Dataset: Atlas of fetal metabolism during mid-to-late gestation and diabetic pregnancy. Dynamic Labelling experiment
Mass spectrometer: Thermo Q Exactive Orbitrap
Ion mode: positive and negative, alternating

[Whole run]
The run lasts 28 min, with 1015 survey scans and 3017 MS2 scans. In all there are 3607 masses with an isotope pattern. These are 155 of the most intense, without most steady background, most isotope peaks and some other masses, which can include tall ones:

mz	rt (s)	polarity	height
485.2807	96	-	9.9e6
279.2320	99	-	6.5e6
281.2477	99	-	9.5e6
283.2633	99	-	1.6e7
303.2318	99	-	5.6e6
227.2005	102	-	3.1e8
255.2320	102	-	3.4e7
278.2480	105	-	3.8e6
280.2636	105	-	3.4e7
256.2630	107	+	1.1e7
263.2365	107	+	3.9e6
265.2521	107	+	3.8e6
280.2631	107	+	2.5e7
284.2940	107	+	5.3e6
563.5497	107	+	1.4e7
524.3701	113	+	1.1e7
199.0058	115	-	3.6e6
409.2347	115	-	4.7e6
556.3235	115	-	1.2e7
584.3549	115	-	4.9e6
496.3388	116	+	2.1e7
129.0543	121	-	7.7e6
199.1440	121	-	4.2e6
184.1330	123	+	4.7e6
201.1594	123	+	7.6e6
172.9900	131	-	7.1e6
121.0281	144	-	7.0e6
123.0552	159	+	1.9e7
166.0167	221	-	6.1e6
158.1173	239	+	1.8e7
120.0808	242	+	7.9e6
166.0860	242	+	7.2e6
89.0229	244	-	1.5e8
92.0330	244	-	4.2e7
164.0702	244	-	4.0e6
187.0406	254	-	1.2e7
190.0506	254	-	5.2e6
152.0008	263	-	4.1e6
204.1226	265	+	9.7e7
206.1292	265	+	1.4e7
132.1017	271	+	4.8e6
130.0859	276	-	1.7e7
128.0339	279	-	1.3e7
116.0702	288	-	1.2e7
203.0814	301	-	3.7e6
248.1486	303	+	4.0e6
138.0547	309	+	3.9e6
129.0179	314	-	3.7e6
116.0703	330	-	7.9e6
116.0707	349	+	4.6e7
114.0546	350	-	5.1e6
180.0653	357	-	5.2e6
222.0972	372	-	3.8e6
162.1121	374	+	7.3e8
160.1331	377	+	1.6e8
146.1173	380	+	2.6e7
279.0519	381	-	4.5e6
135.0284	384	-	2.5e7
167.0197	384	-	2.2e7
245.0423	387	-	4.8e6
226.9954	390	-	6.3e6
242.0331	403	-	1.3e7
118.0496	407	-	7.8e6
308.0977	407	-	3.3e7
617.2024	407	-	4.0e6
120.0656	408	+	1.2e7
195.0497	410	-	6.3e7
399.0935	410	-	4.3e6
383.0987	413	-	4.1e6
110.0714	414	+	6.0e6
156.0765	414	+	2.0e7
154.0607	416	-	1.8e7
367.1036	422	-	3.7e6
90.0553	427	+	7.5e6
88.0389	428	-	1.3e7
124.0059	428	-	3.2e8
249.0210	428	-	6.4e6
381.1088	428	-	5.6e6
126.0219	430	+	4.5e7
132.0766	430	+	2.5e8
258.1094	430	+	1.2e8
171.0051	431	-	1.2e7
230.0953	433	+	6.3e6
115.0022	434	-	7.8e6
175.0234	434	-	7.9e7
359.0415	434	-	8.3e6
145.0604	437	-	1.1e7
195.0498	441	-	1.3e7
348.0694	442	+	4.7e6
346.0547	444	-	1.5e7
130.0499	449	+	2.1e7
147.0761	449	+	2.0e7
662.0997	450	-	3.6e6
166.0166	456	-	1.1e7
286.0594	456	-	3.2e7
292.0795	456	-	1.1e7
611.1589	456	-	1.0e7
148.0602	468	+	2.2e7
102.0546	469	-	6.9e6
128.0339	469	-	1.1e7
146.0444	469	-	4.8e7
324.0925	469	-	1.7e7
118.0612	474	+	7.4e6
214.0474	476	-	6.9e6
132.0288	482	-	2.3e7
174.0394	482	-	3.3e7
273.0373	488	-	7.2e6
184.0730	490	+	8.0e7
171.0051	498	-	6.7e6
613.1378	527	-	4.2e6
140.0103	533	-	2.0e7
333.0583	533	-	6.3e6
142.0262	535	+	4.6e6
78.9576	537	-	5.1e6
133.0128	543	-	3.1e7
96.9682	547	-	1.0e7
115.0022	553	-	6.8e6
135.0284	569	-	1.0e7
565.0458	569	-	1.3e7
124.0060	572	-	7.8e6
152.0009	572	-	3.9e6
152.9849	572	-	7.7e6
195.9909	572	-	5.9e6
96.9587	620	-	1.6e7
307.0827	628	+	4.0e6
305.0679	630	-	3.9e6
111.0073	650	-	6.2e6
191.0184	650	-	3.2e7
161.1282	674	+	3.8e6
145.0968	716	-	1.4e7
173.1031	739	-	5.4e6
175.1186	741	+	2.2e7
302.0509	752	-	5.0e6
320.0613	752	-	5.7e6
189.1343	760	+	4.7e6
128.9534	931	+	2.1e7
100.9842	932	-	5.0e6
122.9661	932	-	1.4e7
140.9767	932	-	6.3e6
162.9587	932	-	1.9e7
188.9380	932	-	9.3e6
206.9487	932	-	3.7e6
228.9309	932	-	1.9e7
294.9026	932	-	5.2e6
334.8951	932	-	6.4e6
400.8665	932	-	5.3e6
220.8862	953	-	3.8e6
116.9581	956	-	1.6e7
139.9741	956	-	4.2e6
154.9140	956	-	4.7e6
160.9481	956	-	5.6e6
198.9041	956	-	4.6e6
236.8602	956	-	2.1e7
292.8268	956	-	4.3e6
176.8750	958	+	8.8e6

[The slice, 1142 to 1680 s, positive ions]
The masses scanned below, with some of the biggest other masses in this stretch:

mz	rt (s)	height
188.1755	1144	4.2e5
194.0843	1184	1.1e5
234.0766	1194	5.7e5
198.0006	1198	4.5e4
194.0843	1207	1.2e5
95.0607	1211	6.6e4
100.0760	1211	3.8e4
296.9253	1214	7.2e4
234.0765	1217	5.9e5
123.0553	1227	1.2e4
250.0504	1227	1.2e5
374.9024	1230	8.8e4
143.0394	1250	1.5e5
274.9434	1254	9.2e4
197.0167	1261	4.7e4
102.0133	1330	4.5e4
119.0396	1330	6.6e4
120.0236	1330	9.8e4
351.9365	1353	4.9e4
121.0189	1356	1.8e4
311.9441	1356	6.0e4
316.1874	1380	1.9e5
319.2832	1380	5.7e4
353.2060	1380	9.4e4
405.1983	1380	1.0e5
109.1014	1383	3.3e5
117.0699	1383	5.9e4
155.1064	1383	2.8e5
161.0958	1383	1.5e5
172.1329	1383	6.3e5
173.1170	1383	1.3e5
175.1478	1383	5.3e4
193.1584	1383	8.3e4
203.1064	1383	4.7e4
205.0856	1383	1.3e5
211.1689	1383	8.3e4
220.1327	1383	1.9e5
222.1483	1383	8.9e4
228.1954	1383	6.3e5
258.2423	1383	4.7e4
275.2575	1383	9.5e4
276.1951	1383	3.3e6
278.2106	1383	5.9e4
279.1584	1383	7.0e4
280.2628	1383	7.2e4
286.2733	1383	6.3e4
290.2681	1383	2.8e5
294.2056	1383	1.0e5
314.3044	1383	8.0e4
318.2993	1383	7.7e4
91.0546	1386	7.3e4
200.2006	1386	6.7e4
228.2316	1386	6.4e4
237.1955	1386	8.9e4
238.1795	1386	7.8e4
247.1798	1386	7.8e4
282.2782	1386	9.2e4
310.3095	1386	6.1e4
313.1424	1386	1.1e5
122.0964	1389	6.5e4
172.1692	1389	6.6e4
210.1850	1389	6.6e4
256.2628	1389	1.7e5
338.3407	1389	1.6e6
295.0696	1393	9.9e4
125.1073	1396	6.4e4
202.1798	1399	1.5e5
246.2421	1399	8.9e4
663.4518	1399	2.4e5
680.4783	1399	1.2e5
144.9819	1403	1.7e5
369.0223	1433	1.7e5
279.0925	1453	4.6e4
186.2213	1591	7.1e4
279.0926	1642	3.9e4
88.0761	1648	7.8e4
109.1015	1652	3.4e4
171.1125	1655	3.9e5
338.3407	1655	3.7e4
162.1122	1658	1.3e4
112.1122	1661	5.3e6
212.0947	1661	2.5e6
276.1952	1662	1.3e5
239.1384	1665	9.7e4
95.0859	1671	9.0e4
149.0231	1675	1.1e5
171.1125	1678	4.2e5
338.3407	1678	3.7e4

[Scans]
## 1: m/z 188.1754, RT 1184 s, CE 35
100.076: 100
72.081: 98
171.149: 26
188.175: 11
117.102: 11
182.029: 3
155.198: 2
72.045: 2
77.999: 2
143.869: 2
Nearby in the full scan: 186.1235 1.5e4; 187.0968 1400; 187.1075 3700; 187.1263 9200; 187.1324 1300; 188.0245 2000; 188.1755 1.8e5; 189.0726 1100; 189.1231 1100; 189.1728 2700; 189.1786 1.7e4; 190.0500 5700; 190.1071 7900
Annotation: Tentatively N1-Acetylspermidine, CC(=O)NCCCNCCCCN (C9H21N3O, [M+H]+). Class: Carboximidic acids and derivatives.
Ranked candidates for C9H21N3O [M+H]+:
- N1-Acetylspermidine, CC(=O)NCCCNCCCCN 0.52
- N8-Acetylspermidine, CC(=O)NCCCCNCCCN 0.06
- other 0.42
Peak formulas, by exact mass:
- 72.081 = C4H10N+ (loss of C5H12N2O)
- 100.076 = C5H10NO+ (loss of C4H12N2)
- 117.102 = C5H13N2O+ (loss of C4H9N)
- 171.149 = C9H19N2O+ (loss of NH3)
- 188.175 = precursor

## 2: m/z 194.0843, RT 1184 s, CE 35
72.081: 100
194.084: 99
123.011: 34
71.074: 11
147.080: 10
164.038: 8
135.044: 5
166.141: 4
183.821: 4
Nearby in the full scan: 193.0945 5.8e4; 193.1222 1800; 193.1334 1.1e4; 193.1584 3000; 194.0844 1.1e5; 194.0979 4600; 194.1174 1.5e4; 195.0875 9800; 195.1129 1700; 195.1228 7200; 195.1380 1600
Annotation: Tentative composition C7H16NO3S+.
Peak formulas, by exact mass:
- 72.081 = C4H10N+ (loss of C3H6O3S)
- 123.011 = C3H7O3S+ (loss of C4H9N)
- 164.038 = C5H10NO3S+ (loss of C2H6)
- 194.084 = precursor

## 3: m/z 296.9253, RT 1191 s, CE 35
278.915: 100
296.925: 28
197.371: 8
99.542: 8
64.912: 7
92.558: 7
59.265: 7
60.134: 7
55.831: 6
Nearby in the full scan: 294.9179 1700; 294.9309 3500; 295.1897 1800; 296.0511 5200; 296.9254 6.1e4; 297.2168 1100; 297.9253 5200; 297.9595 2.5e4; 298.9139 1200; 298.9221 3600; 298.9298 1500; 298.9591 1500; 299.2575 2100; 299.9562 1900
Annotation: Tentative composition C5H7NaO7PS2+. A better scan would help confirm this.
Peak formulas, by exact mass:
- 278.915 = C5H5NaO6PS2+ (loss of H2O)
- 296.925 = precursor

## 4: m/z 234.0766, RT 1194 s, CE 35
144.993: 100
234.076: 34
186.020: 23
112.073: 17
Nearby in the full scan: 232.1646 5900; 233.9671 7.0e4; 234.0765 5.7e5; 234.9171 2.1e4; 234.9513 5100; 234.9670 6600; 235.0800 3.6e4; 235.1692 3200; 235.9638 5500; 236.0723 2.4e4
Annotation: Tentatively C[N+](C)(CCO)CCCS(=O)(=O)[O-] (C7H17NO4S, [M+Na]+). Class: Organic sulfonic acids and derivatives.
Ranked candidates for C7H17NO4S [M+Na]+:
- C[N+](C)(CCO)CCCS(=O)(=O)[O-] 0.53
- other 0.47
Peak formulas, by exact mass:
- 112.073 = C4H11NNaO+ (loss of C3H6O3S)
- 144.993 = C3H6NaO3S+ (loss of C4H11NO)
- 234.076 = precursor

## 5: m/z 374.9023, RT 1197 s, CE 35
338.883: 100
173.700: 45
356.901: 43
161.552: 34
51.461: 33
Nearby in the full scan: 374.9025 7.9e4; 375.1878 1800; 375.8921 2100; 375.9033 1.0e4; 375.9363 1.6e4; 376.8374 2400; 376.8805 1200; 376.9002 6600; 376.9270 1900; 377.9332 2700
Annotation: Likely inorganic or metal-containing ion.

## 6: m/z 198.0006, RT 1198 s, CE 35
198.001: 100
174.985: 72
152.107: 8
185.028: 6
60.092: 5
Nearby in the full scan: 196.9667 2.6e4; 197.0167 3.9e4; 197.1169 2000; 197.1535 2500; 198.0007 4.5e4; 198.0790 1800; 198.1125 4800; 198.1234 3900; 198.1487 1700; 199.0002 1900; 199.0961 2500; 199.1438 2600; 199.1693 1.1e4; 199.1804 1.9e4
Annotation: Likely inorganic or metal-containing ion. A better scan would help confirm this.

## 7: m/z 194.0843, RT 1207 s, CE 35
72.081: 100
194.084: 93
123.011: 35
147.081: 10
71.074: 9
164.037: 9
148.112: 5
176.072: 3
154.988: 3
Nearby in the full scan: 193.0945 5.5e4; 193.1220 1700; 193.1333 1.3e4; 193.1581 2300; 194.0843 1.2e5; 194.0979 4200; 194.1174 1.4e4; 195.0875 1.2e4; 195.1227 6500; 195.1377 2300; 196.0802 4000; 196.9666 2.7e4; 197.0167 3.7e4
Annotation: Tentative composition C7H16NO3S+.
Peak formulas, by exact mass:
- 72.081 = C4H10N+ (loss of C3H6O3S)
- 123.011 = C3H7O3S+ (loss of C4H9N)
- 164.037 = C5H10NO3S+ (loss of C2H6)
- 194.084 = precursor

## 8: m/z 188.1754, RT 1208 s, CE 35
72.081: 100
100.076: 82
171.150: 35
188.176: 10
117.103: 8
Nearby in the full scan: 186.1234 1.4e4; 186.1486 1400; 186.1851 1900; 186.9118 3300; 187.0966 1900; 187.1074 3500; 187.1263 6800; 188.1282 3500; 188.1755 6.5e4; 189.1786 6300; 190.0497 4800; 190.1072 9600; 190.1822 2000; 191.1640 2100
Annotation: Tentatively N1-Acetylspermidine, CC(=O)NCCCNCCCCN (C9H21N3O, [M+H]+). Class: Carboximidic acids and derivatives.
Ranked candidates for C9H21N3O [M+H]+:
- N1-Acetylspermidine, CC(=O)NCCCNCCCCN 0.52
- N8-Acetylspermidine, CC(=O)NCCCCNCCCN 0.06
- other 0.42
Peak formulas, by exact mass:
- 72.081 = C4H10N+ (loss of C5H12N2O)
- 100.076 = C5H10NO+ (loss of C4H12N2)
- 117.103 = C5H13N2O+ (loss of C4H9N)
- 171.150 = C9H19N2O+ (loss of NH3)
- 188.176 = precursor

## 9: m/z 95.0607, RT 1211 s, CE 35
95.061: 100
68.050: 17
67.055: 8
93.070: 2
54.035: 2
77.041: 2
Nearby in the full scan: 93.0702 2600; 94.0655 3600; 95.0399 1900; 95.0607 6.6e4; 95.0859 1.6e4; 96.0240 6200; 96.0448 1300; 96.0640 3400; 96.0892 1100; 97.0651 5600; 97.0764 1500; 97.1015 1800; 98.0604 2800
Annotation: C5H7N2+; most likely C5H6N2 as [M+H]+. No structure assigned.
Ranked candidates for C5H6N2 [M+H]+:
- 2-methylpyrazine, Cc1cnccn1 0.18
- 1-Vinylimidazole, C=Cn1ccnc1 0.07
- other 0.75
Peak formulas, by exact mass:
- 54.035 = C3H4N+ (loss of C2H3N)
- 68.050 = C4H6N+ (loss of HCN)
- 95.061 = precursor

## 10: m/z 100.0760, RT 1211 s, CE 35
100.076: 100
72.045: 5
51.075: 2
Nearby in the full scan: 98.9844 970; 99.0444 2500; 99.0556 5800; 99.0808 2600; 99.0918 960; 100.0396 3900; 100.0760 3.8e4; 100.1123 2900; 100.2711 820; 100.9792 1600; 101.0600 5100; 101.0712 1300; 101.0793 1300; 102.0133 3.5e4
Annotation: Ion formula C5H10NO+; adduct and structure open. A better scan would help confirm this.
Peak formulas, by exact mass:
- 72.045 = C3H6NO+ (loss of C2H4)
- 100.076 = precursor

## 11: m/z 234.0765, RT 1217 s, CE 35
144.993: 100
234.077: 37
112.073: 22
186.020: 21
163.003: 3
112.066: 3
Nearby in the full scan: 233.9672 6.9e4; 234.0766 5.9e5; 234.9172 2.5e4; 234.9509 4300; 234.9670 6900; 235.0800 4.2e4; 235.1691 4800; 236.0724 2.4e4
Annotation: Tentatively C[N+](C)(CCO)CCCS(=O)(=O)[O-] (C7H17NO4S, [M+Na]+). Class: Organic sulfonic acids and derivatives.
Ranked candidates for C7H17NO4S [M+Na]+:
- C[N+](C)(CCO)CCCS(=O)(=O)[O-] 0.53
- other 0.47
Peak formulas, by exact mass:
- 112.073 = C4H11NNaO+ (loss of C3H6O3S)
- 144.993 = C3H6NaO3S+ (loss of C4H11NO)
- 234.077 = precursor

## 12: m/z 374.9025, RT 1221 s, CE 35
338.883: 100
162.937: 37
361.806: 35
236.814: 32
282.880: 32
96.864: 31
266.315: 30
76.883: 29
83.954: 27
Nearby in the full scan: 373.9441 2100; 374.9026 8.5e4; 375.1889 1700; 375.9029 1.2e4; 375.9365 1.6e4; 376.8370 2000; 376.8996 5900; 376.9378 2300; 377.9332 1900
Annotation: Likely inorganic or metal-containing ion.

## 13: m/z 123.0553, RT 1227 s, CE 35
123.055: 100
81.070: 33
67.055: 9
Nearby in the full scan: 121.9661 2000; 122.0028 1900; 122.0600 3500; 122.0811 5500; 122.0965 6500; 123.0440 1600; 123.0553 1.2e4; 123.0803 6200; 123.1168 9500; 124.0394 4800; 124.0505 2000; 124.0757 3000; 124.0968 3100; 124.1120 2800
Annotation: Ion formula C6H7N2O+; adduct and structure open. A better scan would help confirm this. The spectrum may be mixed.

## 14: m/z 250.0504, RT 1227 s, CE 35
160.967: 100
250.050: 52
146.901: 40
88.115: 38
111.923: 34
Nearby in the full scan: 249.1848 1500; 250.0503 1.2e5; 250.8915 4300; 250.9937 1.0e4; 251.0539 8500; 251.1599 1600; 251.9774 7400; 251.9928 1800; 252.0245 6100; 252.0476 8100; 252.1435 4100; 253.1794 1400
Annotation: Likely inorganic or metal-containing ion.

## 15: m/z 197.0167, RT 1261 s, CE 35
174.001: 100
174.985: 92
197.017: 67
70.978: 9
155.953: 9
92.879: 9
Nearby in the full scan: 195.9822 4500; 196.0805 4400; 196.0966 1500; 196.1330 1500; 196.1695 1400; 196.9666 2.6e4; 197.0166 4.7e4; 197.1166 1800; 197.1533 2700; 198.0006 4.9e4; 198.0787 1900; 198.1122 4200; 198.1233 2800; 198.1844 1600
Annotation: Likely inorganic or metal-containing ion.

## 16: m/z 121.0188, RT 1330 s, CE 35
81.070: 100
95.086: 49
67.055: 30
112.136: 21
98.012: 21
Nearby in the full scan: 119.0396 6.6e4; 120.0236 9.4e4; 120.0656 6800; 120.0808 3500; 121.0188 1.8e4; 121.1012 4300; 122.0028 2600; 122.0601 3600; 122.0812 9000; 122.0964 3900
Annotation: Formula: undetermined. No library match.

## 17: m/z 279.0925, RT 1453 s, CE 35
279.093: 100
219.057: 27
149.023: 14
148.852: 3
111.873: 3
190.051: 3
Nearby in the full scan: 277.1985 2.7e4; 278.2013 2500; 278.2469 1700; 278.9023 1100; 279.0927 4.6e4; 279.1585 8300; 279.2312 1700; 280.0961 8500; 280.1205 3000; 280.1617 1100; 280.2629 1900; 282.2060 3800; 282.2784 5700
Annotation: Tentative composition C18H16OP+. The call may need more than this one scan.

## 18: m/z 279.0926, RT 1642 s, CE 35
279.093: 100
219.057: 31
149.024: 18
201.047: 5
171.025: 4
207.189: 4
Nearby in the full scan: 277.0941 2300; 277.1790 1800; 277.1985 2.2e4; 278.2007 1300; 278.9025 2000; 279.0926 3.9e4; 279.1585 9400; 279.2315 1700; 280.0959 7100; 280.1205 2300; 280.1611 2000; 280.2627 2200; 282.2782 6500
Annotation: Tentative composition C8H15N4O7+.

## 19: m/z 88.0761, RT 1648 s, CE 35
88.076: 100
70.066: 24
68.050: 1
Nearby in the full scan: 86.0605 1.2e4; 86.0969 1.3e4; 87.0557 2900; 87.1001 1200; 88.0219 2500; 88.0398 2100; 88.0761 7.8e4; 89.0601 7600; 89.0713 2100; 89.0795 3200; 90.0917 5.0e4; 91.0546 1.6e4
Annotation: C4H10NO+; most likely C4H9NO as [M+H]+. No structure assigned.
Ranked candidates:
- 2-(1-Aziridinyl)ethanol, OCCN1CC1 as [M+H]+ 0.09
- Morpholine, C1COCCN1 as [M+H]+ 0.06
- Diethanolamine, OCCNCCO as [M+H-H2O]+ 0.05
- pyrrolidin-3-ol, OC1CCNC1 as [M+H]+ 0.04
- other 0.76
Peak formulas, by exact mass:
- 70.066 = C4H8N+ (loss of H2O)
- 88.076 = precursor

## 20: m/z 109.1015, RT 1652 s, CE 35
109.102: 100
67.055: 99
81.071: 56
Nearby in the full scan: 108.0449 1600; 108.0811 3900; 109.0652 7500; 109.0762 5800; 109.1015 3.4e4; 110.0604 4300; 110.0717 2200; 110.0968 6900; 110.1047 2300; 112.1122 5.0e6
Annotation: Ion formula C8H13+; adduct and structure open. May be an in-source fragment.
Peak formulas, by exact mass:
- 67.055 = C5H7+ (loss of C3H6)
- 81.071 = C6H9+ (loss of C2H4)
- 109.102 = precursor

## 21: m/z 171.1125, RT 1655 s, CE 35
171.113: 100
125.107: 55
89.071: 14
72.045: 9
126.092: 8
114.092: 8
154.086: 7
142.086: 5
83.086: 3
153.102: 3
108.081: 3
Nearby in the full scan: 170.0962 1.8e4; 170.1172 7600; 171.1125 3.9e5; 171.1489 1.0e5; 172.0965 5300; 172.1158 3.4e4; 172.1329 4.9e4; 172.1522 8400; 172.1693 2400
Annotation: Ion formula C8H15N2O2+; adduct and structure open.
Peak formulas, by exact mass:
- 72.045 = C3H6NO+ (loss of C5H9NO)
- 83.086 = C6H11+ (loss of C2H4N2O2)
- 89.071 = C3H9N2O+ (loss of C5H6O)
- 108.081 = C7H10N+ (loss of CH5NO2)
- 114.092 = C6H12NO+ (loss of C2H3NO)
- 125.107 = C7H13N2+ (loss of CH2O2)
- 126.092 = C7H12NO+ (loss of CH3NO)
- 142.086 = C7H12NO2+ (loss of CH3N)
- 153.102 = C8H13N2O+ (loss of H2O)
- 154.086 = C8H12NO2+ (loss of NH3)
- 171.113 = precursor

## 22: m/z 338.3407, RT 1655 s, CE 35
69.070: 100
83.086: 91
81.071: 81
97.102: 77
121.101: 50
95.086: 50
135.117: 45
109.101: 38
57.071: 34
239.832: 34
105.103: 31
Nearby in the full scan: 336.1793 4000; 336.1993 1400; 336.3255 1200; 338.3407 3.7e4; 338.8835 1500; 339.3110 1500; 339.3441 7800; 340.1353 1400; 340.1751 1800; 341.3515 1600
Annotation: Ion formula C22H44NO+; adduct and structure open.
Peak formulas, by exact mass:
- 57.071 = C4H9+
- 69.070 = C5H9+
- 81.071 = C6H9+
- 83.086 = C6H11+
- 95.086 = C7H11+
- 97.102 = C7H13+
- 109.101 = C8H13+
- 121.101 = C9H13+
- 135.117 = C10H15+

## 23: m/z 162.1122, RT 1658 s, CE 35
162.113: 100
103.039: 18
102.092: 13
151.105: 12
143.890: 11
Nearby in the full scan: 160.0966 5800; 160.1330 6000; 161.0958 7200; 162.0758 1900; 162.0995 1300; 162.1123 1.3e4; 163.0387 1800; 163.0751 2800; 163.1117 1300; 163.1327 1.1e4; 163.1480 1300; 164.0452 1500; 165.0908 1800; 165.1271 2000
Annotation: Ion formula C7H16NO3+; adduct and structure open.
Peak formulas, by exact mass:
- 102.092 = C5H12NO+ (loss of C2H4O2)
- 103.039 = C4H7O3+ (loss of C3H9N)
- 162.113 = precursor

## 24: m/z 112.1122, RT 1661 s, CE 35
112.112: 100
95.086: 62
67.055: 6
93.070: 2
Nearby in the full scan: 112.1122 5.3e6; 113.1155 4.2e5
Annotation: Ion formula C7H14N+; adduct and structure open.
Peak formulas, by exact mass:
- 67.055 = C5H7+ (loss of C2H7N)
- 95.086 = C7H11+ (loss of NH3)
- 112.112 = precursor

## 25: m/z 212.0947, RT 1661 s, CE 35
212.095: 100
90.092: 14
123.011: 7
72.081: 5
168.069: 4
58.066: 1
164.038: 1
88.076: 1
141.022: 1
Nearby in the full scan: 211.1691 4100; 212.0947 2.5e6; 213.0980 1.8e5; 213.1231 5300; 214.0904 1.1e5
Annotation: Ion formula C7H18NO4S+; adduct and structure open.
Peak formulas, by exact mass:
- 58.066 = C3H8N+ (loss of C4H10O4S)
- 72.081 = C4H10N+ (loss of C3H8O4S)
- 88.076 = C4H10NO+ (loss of C3H8O3S)
- 90.092 = C4H12NO+ (loss of C3H6O3S)
- 123.011 = C3H7O3S+ (loss of C4H11NO)
- 141.022 = C3H9O4S+ (loss of C4H9N)
- 164.038 = C5H10NO3S+
- 168.069 = C5H14NO3S+ (loss of C2H4O)
- 212.095 = precursor

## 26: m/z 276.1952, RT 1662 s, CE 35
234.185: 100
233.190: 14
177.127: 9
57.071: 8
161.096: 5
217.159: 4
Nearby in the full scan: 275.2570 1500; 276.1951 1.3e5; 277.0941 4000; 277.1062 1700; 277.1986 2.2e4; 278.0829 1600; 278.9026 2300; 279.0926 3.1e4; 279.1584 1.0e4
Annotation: Ion formula C17H26NO2+; adduct and structure open.
Ranked candidates for C17H25NO2 [M+H]+:
- CC(C)(C)c1cc(C2CC(=O)N2)cc(C(C)(C)C)c1O (in silico) 0.10
- 3-(3,5-ditert-butyl-2-hydroxyphenyl)prop-2-enamide, CC(C)(C)c1cc(C=CC(N)=O)c(O)c(C(C)(C)C)c1 0.03
- other 0.87
Peak formulas, by exact mass:
- 57.071 = C4H9+
- 161.096 = C11H13O+ (loss of C6H13NO)
- 177.127 = C12H17O+ (loss of C5H9NO)
- 233.190 = C16H25O+ (loss of HNCO)
- 234.185 = C15H24NO+ (loss of C2H2O)

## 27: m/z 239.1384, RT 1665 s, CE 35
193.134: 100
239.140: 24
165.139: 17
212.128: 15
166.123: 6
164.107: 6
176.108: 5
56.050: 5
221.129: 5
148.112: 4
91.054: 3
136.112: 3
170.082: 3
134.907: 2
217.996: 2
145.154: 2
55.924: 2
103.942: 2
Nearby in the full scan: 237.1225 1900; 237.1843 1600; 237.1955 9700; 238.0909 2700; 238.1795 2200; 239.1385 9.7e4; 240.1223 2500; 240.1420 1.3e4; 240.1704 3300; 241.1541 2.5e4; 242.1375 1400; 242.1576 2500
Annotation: Ion formula C12H19N2O3+; adduct and structure open. Class: Carboxylic acids and derivatives.
Ranked candidates for C12H18N2O3 [M+H]+:
- O=C(O)C1C2CNCC(C2)C2CCCC(=O)N21 0.04
- 2-amino-6-(2-formyl-5-methylpyrrol-1-yl)hexanoic acid, Cc1ccc(C=O)n1CCCCC(N)C(=O)O (in silico) 0.04
- O=C(O)C1CC2(CN1)CC1(CCCC1)NC2=O 0.03
- other 0.89
Peak formulas, by exact mass:
- 56.050 = C3H6N+ (loss of C9H13NO3)
- 164.107 = C10H14NO+ (loss of C2H5NO2)
- 165.139 = C10H17N2+ (loss of C2H2O3)
- 166.123 = C10H16NO+ (loss of C2H3NO2)
- 176.108 = C11H14NO+ (loss of CH5NO2)
- 193.134 = C11H17N2O+ (loss of CH2O2)
- 212.128 = C11H18NO3+ (loss of HCN)
- 221.129 = C12H17N2O2+ (loss of H2O)
- 239.140 = precursor

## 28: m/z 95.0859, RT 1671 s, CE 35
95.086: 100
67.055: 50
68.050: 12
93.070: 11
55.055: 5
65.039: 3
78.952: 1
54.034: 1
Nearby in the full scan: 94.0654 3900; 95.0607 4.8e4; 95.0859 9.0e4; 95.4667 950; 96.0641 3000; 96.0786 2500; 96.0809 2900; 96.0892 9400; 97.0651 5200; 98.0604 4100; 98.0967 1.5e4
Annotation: Ion formula C7H11+; adduct and structure open.
Peak formulas, by exact mass:
- 55.055 = C4H7+ (loss of C3H4)
- 65.039 = C5H5+ (loss of C2H6)
- 67.055 = C5H7+ (loss of C2H4)
- 95.086 = precursor

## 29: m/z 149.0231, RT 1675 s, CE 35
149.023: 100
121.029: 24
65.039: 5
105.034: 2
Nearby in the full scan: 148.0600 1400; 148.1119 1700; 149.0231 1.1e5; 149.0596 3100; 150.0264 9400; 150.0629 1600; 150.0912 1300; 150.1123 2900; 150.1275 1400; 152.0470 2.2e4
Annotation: Ion formula C8H5O3+; adduct and structure open.
Peak formulas, by exact mass:
- 65.039 = C5H5+ (loss of C3O3)
- 105.034 = C7H5O+ (loss of CO2)
- 121.029 = C7H5O2+ (loss of CO)
- 149.023 = precursor

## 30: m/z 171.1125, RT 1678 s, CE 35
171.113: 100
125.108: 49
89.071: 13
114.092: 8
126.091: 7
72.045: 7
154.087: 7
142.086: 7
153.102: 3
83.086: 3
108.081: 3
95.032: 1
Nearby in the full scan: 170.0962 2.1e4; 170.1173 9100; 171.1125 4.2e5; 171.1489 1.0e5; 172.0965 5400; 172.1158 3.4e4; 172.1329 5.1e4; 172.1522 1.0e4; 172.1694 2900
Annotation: Ion formula C8H15N2O2+; adduct and structure open.
Peak formulas, by exact mass:
- 72.045 = C3H6NO+ (loss of C5H9NO)
- 83.086 = C6H11+ (loss of C2H4N2O2)
- 89.071 = C3H9N2O+ (loss of C5H6O)
- 108.081 = C7H10N+ (loss of CH5NO2)
- 114.092 = C6H12NO+ (loss of C2H3NO)
- 125.108 = C7H13N2+ (loss of CH2O2)
- 126.091 = C7H12NO+ (loss of CH3NO)
- 142.086 = C7H12NO2+ (loss of CH3N)
- 153.102 = C8H13N2O+ (loss of H2O)
- 154.087 = C8H12NO2+ (loss of NH3)
- 171.113 = precursor

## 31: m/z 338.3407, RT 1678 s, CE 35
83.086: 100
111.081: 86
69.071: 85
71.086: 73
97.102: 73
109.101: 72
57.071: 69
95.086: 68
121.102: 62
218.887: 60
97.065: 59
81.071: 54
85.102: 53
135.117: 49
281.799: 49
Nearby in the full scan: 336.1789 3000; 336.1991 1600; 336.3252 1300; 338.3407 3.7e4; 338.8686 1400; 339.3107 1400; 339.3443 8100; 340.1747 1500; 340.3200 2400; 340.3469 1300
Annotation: C22H43NO, [M+H]+: FA 22:1 amide or an isomer (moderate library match). The chain is known only by its carbons and double bonds.
Peak formulas, by exact mass:
- 57.071 = C4H9+
- 69.071 = C5H9+
- 71.086 = C5H11+
- 81.071 = C6H9+
- 83.086 = C6H11+
- 85.102 = C6H13+
- 95.086 = C7H11+
- 97.065 = C6H9O+
- 97.102 = C7H13+
- 109.101 = C8H13+
- 111.081 = C7H11O+
- 121.102 = C9H13+
- 135.117 = C10H15+

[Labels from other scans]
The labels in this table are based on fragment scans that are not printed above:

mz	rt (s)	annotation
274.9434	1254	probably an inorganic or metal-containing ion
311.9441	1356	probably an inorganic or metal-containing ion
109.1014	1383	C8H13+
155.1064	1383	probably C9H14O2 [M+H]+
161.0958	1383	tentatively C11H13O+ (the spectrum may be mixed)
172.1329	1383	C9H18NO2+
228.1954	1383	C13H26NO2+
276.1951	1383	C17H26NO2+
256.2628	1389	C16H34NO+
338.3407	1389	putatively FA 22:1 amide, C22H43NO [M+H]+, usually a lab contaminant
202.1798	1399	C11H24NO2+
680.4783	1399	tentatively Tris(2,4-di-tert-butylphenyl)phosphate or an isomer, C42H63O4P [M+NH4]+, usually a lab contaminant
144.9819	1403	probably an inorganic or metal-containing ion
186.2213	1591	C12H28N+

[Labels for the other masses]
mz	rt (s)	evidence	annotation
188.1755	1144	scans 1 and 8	tentatively N1-Acetylspermidine, C9H21N3O [M+H]+
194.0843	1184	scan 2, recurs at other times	tentatively C7H16NO3S+ (perhaps background, or a peak's tail)
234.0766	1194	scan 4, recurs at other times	tentatively C[N+](C)(CCO)CCCS(=O)(=O)[O-], C7H17NO4S [M+Na]+, usually a lab contaminant (perhaps background, or a peak's tail)
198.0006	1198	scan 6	probably an inorganic or metal-containing ion
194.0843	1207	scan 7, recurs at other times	tentatively C7H16NO3S+ (perhaps background, or a peak's tail)
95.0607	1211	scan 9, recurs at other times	probably C5H6N2 [M+H]+ (perhaps background, or a peak's tail)
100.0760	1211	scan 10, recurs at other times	probably C5H10NO+ (perhaps background, or a peak's tail)
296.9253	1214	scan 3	tentatively C5H7NaO7PS2+
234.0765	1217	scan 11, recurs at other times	tentatively C[N+](C)(CCO)CCCS(=O)(=O)[O-], C7H17NO4S [M+Na]+, usually a lab contaminant (perhaps background, or a peak's tail)
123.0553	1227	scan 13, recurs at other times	probably C6H7N2O+ (the spectrum may be mixed) (perhaps background, or a peak's tail)
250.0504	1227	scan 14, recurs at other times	probably an inorganic or metal-containing ion (perhaps background, or a peak's tail)
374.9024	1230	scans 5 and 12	probably an inorganic or metal-containing ion
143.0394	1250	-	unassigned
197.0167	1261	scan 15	probably an inorganic or metal-containing ion
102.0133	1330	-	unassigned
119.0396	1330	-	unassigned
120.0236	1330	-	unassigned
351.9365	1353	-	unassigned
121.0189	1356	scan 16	unassigned
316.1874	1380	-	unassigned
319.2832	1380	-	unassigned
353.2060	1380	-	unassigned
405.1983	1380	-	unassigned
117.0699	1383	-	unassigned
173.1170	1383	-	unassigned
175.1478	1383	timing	probably [M+H-2H2O]+ of the molecule that gives 228.1954 (C13H22O2)
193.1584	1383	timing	probably [M+H-H2O]+ of the molecule that gives 228.1954 (C13H22O2)
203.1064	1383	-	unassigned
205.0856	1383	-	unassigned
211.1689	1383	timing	probably [M+H]+ of the molecule that gives 228.1954 (C13H22O2)
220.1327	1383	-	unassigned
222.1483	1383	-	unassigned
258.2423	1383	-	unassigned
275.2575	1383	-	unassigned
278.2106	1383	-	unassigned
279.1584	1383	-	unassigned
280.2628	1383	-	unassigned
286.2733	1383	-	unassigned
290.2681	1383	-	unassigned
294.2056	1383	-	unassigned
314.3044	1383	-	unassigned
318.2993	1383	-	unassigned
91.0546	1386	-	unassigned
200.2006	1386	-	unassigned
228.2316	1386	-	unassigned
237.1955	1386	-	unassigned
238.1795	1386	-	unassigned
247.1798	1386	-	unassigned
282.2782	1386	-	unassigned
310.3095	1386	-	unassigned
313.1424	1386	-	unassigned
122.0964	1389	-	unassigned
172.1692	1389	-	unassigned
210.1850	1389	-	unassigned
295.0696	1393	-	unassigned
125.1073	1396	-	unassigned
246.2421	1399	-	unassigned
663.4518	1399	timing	probably [M+H]+ of the molecule that gives 680.4783 (tentatively Tris(2,4-di-tert-butylphenyl)phosphate or an isomer), usually a lab contaminant
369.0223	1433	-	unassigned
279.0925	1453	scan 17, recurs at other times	tentatively C18H16OP+ (perhaps background, or a peak's tail)
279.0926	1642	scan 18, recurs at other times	tentatively C8H15N4O7+ (perhaps background, or a peak's tail)
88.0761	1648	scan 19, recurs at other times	probably C4H9NO [M+H]+ (perhaps background, or a peak's tail)
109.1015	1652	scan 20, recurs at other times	C8H13+ (perhaps background, or a peak's tail)
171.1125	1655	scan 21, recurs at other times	C8H15N2O2+ (perhaps background, or a peak's tail)
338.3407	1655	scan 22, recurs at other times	C22H44NO+ (perhaps background, or a peak's tail)
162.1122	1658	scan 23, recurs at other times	C7H16NO3+ (perhaps background, or a peak's tail)
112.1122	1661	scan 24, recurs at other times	C7H14N+ (perhaps background, or a peak's tail)
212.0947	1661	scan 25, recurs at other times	C7H18NO4S+ (perhaps background, or a peak's tail)
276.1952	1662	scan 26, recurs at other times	C17H26NO2+ (perhaps background, or a peak's tail)
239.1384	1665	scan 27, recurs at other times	C12H19N2O3+ (perhaps background, or a peak's tail)
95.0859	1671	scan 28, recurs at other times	C7H11+ (perhaps background, or a peak's tail)
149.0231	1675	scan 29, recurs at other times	C8H5O3+ (perhaps background, or a peak's tail)
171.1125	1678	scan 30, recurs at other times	C8H15N2O2+ (perhaps background, or a peak's tail)
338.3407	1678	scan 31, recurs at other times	tentatively FA 22:1 amide or an isomer, C22H43NO [M+H]+, usually a lab contaminant (perhaps background, or a peak's tail)

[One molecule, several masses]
- At 1383 s, 4 masses probably come from one molecule, C13H22O2: 228.1954 [M+NH4]+, 211.1689 [M+H]+, 193.1584 [M+H-H2O]+ and 175.1478 [M+H-2H2O]+.
- At 1399 s, 2 masses probably come from one molecule, tentatively Tris(2,4-di-tert-butylphenyl)phosphate or an isomer (C42H63O4P), usually a lab contaminant: 680.4783 [M+NH4]+ and 663.4518 [M+H]+.